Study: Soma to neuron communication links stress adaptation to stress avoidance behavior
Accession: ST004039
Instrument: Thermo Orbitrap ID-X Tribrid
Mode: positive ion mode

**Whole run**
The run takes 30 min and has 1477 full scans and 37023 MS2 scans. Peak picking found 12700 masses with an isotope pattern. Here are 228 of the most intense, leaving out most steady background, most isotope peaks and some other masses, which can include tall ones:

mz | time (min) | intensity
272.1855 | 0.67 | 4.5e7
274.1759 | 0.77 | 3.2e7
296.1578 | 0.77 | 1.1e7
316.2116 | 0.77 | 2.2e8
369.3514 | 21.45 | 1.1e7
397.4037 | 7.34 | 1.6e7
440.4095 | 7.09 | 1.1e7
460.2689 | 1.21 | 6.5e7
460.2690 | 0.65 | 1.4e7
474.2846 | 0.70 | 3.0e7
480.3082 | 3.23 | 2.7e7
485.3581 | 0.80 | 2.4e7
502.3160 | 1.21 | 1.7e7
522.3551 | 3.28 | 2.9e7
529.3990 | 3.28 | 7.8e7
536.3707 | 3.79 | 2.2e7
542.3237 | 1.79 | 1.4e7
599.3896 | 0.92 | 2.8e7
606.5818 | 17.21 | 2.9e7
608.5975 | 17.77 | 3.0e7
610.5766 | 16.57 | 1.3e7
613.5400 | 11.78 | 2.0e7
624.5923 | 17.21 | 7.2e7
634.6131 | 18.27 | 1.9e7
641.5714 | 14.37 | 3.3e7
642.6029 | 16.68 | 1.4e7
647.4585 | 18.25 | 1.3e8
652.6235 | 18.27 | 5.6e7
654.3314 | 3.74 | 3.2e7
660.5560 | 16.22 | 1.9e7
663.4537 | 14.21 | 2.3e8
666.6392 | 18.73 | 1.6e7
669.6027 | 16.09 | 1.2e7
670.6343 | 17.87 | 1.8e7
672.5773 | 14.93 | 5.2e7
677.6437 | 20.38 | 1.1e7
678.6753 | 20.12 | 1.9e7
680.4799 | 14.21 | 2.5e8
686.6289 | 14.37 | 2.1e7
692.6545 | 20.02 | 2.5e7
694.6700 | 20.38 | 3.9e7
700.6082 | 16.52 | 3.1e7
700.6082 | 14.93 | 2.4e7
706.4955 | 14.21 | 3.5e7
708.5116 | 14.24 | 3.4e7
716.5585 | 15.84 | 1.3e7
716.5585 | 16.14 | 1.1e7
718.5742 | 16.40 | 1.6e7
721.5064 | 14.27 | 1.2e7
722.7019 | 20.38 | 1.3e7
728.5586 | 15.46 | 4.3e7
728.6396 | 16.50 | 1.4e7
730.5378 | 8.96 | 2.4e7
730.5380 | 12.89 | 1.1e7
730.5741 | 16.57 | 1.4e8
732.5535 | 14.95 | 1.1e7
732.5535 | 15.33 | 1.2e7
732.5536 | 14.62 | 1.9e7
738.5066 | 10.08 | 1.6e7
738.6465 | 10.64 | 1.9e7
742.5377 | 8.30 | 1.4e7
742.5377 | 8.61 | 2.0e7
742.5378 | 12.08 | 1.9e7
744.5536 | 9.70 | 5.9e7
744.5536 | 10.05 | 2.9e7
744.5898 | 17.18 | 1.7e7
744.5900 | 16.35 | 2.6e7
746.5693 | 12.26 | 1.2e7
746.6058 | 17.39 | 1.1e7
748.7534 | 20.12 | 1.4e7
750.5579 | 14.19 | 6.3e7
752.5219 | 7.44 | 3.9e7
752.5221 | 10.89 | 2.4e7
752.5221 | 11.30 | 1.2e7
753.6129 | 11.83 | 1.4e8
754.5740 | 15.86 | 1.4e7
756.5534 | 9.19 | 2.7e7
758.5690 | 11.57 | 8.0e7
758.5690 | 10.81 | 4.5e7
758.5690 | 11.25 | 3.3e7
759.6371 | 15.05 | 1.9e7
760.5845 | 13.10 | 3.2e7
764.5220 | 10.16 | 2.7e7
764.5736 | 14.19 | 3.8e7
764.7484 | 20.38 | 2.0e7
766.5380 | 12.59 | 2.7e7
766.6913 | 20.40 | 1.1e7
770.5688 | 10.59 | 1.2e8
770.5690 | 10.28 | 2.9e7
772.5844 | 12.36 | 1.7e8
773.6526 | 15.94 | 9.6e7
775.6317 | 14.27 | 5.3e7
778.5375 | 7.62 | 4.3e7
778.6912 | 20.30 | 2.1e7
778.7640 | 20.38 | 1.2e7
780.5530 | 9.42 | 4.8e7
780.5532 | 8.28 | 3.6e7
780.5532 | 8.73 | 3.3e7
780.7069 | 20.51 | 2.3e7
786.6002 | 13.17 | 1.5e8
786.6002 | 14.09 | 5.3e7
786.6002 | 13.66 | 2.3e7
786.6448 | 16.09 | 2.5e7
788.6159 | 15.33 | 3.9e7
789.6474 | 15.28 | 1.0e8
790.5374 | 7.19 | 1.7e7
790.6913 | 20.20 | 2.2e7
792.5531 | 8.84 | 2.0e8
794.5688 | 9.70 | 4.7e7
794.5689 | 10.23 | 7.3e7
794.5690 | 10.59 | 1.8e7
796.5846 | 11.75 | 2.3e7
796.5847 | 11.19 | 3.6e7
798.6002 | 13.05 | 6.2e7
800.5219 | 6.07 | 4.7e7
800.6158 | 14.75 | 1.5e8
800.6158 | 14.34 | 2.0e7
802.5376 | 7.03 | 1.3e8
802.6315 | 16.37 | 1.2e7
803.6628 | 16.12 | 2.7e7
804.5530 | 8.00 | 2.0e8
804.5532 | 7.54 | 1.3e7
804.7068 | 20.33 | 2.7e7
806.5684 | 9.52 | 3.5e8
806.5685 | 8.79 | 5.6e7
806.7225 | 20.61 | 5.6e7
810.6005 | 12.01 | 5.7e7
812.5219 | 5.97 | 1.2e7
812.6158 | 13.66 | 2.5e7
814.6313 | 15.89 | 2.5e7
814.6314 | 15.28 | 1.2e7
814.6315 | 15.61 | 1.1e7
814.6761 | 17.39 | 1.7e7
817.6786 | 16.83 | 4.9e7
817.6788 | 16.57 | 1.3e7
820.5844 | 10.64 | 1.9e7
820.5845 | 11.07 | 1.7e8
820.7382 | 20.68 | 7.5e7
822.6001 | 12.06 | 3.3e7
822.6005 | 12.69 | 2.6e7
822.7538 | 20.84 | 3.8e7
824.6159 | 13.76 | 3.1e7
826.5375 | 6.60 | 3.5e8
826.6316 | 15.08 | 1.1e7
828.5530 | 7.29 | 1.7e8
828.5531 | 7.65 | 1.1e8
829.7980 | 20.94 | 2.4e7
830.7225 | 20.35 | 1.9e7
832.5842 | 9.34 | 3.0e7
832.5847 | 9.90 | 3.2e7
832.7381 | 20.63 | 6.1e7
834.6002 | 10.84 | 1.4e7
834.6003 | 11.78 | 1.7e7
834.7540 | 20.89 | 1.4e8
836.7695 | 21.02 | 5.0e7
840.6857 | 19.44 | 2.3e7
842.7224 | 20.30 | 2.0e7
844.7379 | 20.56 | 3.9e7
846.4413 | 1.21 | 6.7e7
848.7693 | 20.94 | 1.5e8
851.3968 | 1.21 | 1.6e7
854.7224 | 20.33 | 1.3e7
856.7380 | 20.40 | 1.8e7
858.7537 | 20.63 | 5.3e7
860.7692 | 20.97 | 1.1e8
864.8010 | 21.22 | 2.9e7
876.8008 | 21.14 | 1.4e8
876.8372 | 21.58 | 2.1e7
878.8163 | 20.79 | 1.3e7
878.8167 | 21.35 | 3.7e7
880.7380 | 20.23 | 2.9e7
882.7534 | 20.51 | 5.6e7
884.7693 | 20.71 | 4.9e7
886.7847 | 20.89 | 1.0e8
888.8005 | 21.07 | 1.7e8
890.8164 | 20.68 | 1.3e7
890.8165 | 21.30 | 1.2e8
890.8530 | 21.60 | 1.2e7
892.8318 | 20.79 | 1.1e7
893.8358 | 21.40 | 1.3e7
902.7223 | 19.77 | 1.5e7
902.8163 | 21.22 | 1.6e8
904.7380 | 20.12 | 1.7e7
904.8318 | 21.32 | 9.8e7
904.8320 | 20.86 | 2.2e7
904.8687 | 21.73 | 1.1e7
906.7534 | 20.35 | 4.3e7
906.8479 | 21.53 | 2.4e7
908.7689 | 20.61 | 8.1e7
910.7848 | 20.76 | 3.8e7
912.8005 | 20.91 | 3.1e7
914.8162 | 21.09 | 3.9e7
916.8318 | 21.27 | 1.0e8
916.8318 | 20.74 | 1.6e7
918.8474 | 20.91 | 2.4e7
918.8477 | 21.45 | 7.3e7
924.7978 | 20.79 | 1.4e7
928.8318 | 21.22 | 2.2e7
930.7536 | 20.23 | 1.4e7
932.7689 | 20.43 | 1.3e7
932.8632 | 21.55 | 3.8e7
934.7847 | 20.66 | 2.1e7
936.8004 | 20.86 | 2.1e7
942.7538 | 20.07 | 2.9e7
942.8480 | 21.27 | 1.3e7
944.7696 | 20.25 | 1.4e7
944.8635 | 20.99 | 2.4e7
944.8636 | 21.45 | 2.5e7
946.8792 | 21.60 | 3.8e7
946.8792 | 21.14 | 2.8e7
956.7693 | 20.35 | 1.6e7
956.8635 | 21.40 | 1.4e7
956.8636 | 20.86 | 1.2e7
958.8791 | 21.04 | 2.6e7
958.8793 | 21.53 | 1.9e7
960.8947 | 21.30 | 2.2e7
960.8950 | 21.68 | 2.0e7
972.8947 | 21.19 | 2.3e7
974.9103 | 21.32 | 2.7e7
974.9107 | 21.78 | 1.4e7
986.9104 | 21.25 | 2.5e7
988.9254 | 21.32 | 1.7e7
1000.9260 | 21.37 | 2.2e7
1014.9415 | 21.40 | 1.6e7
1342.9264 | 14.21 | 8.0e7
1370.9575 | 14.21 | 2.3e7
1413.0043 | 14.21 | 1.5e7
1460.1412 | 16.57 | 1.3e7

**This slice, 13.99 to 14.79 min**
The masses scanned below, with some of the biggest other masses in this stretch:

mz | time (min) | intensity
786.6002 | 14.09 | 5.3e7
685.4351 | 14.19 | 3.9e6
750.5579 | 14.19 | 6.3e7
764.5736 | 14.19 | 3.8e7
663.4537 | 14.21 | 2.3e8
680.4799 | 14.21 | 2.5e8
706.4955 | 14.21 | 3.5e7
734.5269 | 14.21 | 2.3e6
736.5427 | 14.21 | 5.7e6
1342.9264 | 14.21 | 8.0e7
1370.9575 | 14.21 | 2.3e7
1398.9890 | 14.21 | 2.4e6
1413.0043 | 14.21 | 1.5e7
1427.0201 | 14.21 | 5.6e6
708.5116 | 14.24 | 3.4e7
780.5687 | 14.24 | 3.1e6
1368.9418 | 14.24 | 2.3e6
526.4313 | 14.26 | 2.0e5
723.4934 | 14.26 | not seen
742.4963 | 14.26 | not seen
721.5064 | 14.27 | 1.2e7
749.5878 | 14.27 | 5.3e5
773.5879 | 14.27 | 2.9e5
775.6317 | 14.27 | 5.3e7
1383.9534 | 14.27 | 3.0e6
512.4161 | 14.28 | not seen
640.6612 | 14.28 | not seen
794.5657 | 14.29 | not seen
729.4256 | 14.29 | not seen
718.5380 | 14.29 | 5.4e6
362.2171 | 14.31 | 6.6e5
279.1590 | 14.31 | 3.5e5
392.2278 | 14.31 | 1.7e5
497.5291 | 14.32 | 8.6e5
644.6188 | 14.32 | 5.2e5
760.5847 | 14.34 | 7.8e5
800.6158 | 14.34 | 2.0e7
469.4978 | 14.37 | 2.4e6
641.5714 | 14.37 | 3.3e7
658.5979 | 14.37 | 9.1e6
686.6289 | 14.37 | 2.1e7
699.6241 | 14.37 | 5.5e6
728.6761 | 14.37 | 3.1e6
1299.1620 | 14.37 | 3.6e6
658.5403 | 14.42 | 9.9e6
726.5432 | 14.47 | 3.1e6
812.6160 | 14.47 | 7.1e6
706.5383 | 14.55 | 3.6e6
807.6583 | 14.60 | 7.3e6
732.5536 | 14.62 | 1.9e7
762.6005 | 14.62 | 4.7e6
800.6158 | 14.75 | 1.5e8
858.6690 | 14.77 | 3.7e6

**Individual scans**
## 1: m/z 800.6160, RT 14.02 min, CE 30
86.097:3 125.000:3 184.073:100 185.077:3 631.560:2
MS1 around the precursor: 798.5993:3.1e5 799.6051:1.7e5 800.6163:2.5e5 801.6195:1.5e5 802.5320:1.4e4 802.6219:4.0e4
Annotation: Ion formula C45H87NO8P+; adduct and structure open. Class: Glycerophospholipids.
Peak formulas, by exact mass: 184.073 C5H15NO4P+

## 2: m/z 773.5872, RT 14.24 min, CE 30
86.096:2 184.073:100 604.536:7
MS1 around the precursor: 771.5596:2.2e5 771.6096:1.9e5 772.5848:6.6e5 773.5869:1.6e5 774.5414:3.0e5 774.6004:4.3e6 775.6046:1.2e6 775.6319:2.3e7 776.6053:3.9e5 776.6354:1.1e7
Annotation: [M+H]+ of PE 38:2, C43H82NO8P. The selected precursor is its M+1 isotope peak.

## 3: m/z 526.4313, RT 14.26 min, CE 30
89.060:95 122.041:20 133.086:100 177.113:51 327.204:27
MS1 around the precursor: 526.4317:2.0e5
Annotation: Best ion formula, uncertain: C27H60NO8+.
Structure candidates for C27H56O8 [M+NH4]+, most likely first: CCCCCCCCCCCCCOCCOCCOCCOCCOCCOCCOCCO (18%); not listed (82%)

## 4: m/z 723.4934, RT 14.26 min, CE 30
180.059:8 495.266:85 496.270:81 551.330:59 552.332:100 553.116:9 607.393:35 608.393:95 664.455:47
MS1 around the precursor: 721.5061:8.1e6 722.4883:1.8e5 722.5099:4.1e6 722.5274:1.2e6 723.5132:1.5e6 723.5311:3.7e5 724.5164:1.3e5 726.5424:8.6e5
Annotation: Ion formula C39H73NaO8P+; adduct and structure open. Another ion of the same compound would help confirm this. Some main peaks are unassigned, so the spectrum may be mixed.

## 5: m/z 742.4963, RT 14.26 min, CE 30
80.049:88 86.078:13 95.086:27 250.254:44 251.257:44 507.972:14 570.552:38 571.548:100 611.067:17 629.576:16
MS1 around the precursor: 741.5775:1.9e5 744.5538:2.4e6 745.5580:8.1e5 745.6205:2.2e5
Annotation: Low-mass fragments fit 95.086 C7H11+, 80.049 C5H6N+.

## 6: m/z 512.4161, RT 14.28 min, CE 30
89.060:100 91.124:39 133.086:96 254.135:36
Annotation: Ion C26H58NO8+, likely [M+NH4]+ of C26H54O8; structure open.
Peak formulas, by exact mass: 89.060 C4H9O2+; 133.086 C6H13O3+
Structure candidates for C26H54O8 [M+NH4]+, most likely first: Dodecylheptaglycol, CCCCCCCCCCCCOCCOCCOCCOCCOCCOCCOCCO (26%); CCCCCCOCCOCCOCCOCCOCCOCCOCCOCCCCCC (5%); CCCCCCCOCCOCCOCCOCCOCCOCCOCCOCCCCC (4%); not listed (65%)

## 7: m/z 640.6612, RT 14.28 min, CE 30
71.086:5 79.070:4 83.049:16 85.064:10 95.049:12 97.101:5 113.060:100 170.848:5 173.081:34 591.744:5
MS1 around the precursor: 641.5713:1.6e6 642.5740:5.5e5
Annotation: Low-mass fragments fit 173.081 C8H13O4+, 113.060 C6H9O2+, 95.049 C6H7O+, 85.064 C5H9O+, 83.049 C5H7O+.

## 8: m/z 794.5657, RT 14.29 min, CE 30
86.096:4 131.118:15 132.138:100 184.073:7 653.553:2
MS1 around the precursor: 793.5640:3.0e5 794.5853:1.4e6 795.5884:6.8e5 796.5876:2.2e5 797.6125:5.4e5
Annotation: Likely the lipid PE 38:2 (C43H82NO8P, [M+Na]+). Another ion of the same compound would help confirm this.
Peak formulas, by exact mass: 86.096 C5H12N+; 132.138 C7H18NO+

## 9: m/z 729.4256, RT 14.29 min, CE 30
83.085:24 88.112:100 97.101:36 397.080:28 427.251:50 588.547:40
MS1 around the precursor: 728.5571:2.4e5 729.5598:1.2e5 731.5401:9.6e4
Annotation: Low-mass fragments fit 97.101 C7H13+, 88.112 C5H14N+, 83.085 C6H11+.

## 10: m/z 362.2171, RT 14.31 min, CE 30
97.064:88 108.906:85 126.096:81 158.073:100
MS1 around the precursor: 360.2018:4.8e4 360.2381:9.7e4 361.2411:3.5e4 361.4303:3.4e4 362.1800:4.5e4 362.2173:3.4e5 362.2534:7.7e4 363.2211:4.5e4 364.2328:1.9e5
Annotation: Best ion formula, uncertain: C17H32NO7+. This scan alone may not settle the call.

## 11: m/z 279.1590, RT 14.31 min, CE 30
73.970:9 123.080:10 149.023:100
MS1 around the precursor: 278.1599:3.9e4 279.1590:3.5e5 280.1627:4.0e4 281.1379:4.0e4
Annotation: Ion C16H23O4+, likely [M+H]+ of C16H22O4; structure open.
Peak formulas, by exact mass: 123.080 C8H11O+; 149.023 C8H5O3+
Structure candidates for C16H22O4 [M+H]+, most likely first: Dibutyl phthalate, CCCCOC(=O)c1ccccc1C(=O)OCCCC (26%); Diisobutyl phthalate, CC(C)COC(=O)c1ccccc1C(=O)OCC(C)C (3%); Octyl hydrogen phthalate, CCCCCCCCOC(=O)c1ccccc1C(=O)O (3%); not listed (68%)

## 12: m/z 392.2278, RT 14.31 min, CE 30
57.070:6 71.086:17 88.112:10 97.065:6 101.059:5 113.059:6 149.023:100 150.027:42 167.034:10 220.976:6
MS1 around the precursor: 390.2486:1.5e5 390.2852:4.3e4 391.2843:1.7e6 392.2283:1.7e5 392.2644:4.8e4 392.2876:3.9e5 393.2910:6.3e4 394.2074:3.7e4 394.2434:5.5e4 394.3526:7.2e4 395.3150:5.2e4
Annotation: Best ion formula, uncertain: C18H34NO8+. This spectrum alone may not be enough to confirm it. The spectrum may be mixed.
Peak formulas, by exact mass: 57.070 C4H9+; 71.086 C5H11+; 97.065 C6H9O+; 101.059 C5H9O2+; 113.059 C6H9O2+; 149.023 C8H5O3+; 167.034 C8H7O4+

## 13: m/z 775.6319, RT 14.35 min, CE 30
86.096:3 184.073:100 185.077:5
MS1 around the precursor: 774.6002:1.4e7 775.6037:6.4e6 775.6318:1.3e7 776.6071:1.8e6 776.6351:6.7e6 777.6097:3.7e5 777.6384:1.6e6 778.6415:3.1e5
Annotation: Likely the lipid SM 38:1;O3 (C43H88N2O7P, [M]+).
Peak formulas, by exact mass: 184.073 C5H15NO4P+

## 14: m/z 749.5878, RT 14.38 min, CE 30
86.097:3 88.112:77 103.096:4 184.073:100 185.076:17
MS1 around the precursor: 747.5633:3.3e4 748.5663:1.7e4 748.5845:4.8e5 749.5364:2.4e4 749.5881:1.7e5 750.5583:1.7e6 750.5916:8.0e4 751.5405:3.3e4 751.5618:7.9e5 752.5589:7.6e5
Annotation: Likely the lipid PC 33:0 (C41H82NO8P, [M+H]+). The selected precursor is its M+1 isotope peak.

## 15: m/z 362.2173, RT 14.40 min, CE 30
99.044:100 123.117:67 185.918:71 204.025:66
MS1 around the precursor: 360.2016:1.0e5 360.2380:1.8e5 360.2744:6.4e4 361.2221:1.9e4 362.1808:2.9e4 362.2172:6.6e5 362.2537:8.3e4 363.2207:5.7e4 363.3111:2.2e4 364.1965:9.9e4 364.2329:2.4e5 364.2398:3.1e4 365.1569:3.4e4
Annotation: Best ion formula, uncertain: C17H32NO7+. This scan alone may not settle the call.
Peak formulas, by exact mass: 99.044 C5H7O2+; 123.117 C9H15+

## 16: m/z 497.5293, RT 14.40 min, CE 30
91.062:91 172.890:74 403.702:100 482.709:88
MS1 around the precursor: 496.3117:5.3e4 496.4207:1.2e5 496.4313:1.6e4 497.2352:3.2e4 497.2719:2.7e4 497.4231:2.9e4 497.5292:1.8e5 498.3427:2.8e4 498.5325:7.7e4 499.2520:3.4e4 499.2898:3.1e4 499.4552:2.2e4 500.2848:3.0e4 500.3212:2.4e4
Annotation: Likely inorganic or metal-containing ion.

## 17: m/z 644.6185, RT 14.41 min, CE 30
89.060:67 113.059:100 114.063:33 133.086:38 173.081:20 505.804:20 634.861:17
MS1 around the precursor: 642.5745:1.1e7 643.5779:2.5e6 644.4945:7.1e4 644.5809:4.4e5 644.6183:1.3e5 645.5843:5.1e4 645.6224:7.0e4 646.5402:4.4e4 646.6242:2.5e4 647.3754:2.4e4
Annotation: Low-mass fragments fit 173.081 C9H9N4+, 133.086 C6H13O3+, 113.059 C6H9O2+, 89.060 C4H9O2+. The spectrum may be mixed.

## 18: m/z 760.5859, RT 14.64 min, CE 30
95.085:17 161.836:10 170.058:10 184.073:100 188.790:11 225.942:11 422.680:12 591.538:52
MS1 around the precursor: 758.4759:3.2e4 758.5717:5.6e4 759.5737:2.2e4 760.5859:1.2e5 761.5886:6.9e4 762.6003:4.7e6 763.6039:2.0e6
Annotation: Fragments are those of a phosphatidylcholine. Mass fits PC 34:1, C42H82NO8P, as [M+H]+.
Peak formulas, by exact mass: 95.085 C7H11+; 170.058 C4H13NO4P+; 184.073 C5H15NO4P+; 591.538 C41H69NO+•

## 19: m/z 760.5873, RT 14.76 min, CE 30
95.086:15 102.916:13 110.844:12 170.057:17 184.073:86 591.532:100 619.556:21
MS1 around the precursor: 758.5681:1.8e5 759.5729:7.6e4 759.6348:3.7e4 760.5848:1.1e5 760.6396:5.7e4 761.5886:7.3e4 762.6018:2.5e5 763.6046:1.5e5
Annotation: Lipid: PC 34:1 (C42H82NO8P, [M+H]+).
Peak formulas, by exact mass: 95.086 C7H11+; 170.057 C4H13NO4P+; 184.073 C5H15NO4P+; 591.532 C38H71O4+

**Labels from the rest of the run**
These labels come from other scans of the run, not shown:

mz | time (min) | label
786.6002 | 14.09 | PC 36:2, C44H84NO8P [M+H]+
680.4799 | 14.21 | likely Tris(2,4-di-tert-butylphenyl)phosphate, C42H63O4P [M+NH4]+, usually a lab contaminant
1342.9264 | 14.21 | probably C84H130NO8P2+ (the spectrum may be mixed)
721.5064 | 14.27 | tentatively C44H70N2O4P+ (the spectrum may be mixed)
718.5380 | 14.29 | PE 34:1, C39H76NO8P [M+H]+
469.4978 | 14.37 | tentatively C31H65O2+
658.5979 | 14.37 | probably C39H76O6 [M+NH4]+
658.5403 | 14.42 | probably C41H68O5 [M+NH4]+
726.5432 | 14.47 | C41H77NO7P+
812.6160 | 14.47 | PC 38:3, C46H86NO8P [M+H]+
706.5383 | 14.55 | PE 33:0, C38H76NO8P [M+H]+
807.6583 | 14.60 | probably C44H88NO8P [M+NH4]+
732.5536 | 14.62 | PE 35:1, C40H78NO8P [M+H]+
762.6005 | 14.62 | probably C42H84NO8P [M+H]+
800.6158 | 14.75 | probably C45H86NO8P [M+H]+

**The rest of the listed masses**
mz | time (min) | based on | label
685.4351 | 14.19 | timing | probably [M+Na]+ of the molecule that gives 680.4799 (likely Tris(2,4-di-tert-butylphenyl)phosphate), usually a lab contaminant
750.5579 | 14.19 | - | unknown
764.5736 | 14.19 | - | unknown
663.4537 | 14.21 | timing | probably [M+H]+ of the molecule that gives 680.4799 (likely Tris(2,4-di-tert-butylphenyl)phosphate), usually a lab contaminant
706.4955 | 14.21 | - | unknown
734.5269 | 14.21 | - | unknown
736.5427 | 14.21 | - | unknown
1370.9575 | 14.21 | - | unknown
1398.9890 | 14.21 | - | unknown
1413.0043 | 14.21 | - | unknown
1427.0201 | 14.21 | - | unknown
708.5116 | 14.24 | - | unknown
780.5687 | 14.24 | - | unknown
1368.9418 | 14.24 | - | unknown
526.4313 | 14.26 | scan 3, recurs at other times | tentatively C27H60NO8+ (perhaps background, or a peak's tail)
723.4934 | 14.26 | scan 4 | probably C39H73NaO8P+ (the spectrum may be mixed) (not in the survey scan, so doubtful)
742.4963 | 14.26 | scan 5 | unknown
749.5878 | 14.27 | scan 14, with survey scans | probably an isotope peak of 748.5847
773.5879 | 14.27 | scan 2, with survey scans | probably an isotope peak of 772.5845
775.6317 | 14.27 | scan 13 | likely SM 38:1;O3, C43H88N2O7P [M]+
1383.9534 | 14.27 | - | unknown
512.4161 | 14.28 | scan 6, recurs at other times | probably C26H54O8 [M+NH4]+ (not in the survey scan, so doubtful) (perhaps background, or a peak's tail)
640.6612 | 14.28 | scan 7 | unknown
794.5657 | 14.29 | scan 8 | likely PE 38:2, C43H82NO8P [M+Na]+ (not in the survey scan, so doubtful)
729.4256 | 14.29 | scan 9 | unknown
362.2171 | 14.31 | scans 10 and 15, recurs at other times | tentatively C17H32NO7+ (perhaps background, or a peak's tail)
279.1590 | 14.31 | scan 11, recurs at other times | probably C16H22O4 [M+H]+ (perhaps background, or a peak's tail)
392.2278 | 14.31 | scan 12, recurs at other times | tentatively C18H34NO8+ (the spectrum may be mixed) (perhaps background, or a peak's tail)
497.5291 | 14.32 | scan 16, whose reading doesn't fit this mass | unknown
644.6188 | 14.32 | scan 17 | unknown
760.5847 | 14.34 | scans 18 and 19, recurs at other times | PC 34:1, C42H82NO8P [M+H]+ (perhaps background, or a peak's tail)
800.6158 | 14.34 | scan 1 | C45H87NO8P+
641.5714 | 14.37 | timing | probably [M+H]+ of the molecule that gives 658.5979 (C39H76O6)
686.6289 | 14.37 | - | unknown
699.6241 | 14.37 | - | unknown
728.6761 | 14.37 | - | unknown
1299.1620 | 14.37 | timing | probably [2M+NH4]+ of the molecule that gives 658.5979 (C39H76O6)
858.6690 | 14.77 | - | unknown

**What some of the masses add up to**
- At 14.21 min, 3 masses probably come from one molecule, likely Tris(2,4-di-tert-butylphenyl)phosphate (C42H63O4P), usually a lab contaminant: 680.4799 [M+NH4]+, 663.4537 [M+H]+ and 685.4351 [M+Na]+.
- At 14.37 min, 3 masses probably come from one molecule, C39H76O6: 658.5979 [M+NH4]+, 641.5714 [M+H]+ and 1299.1620 [2M+NH4]+.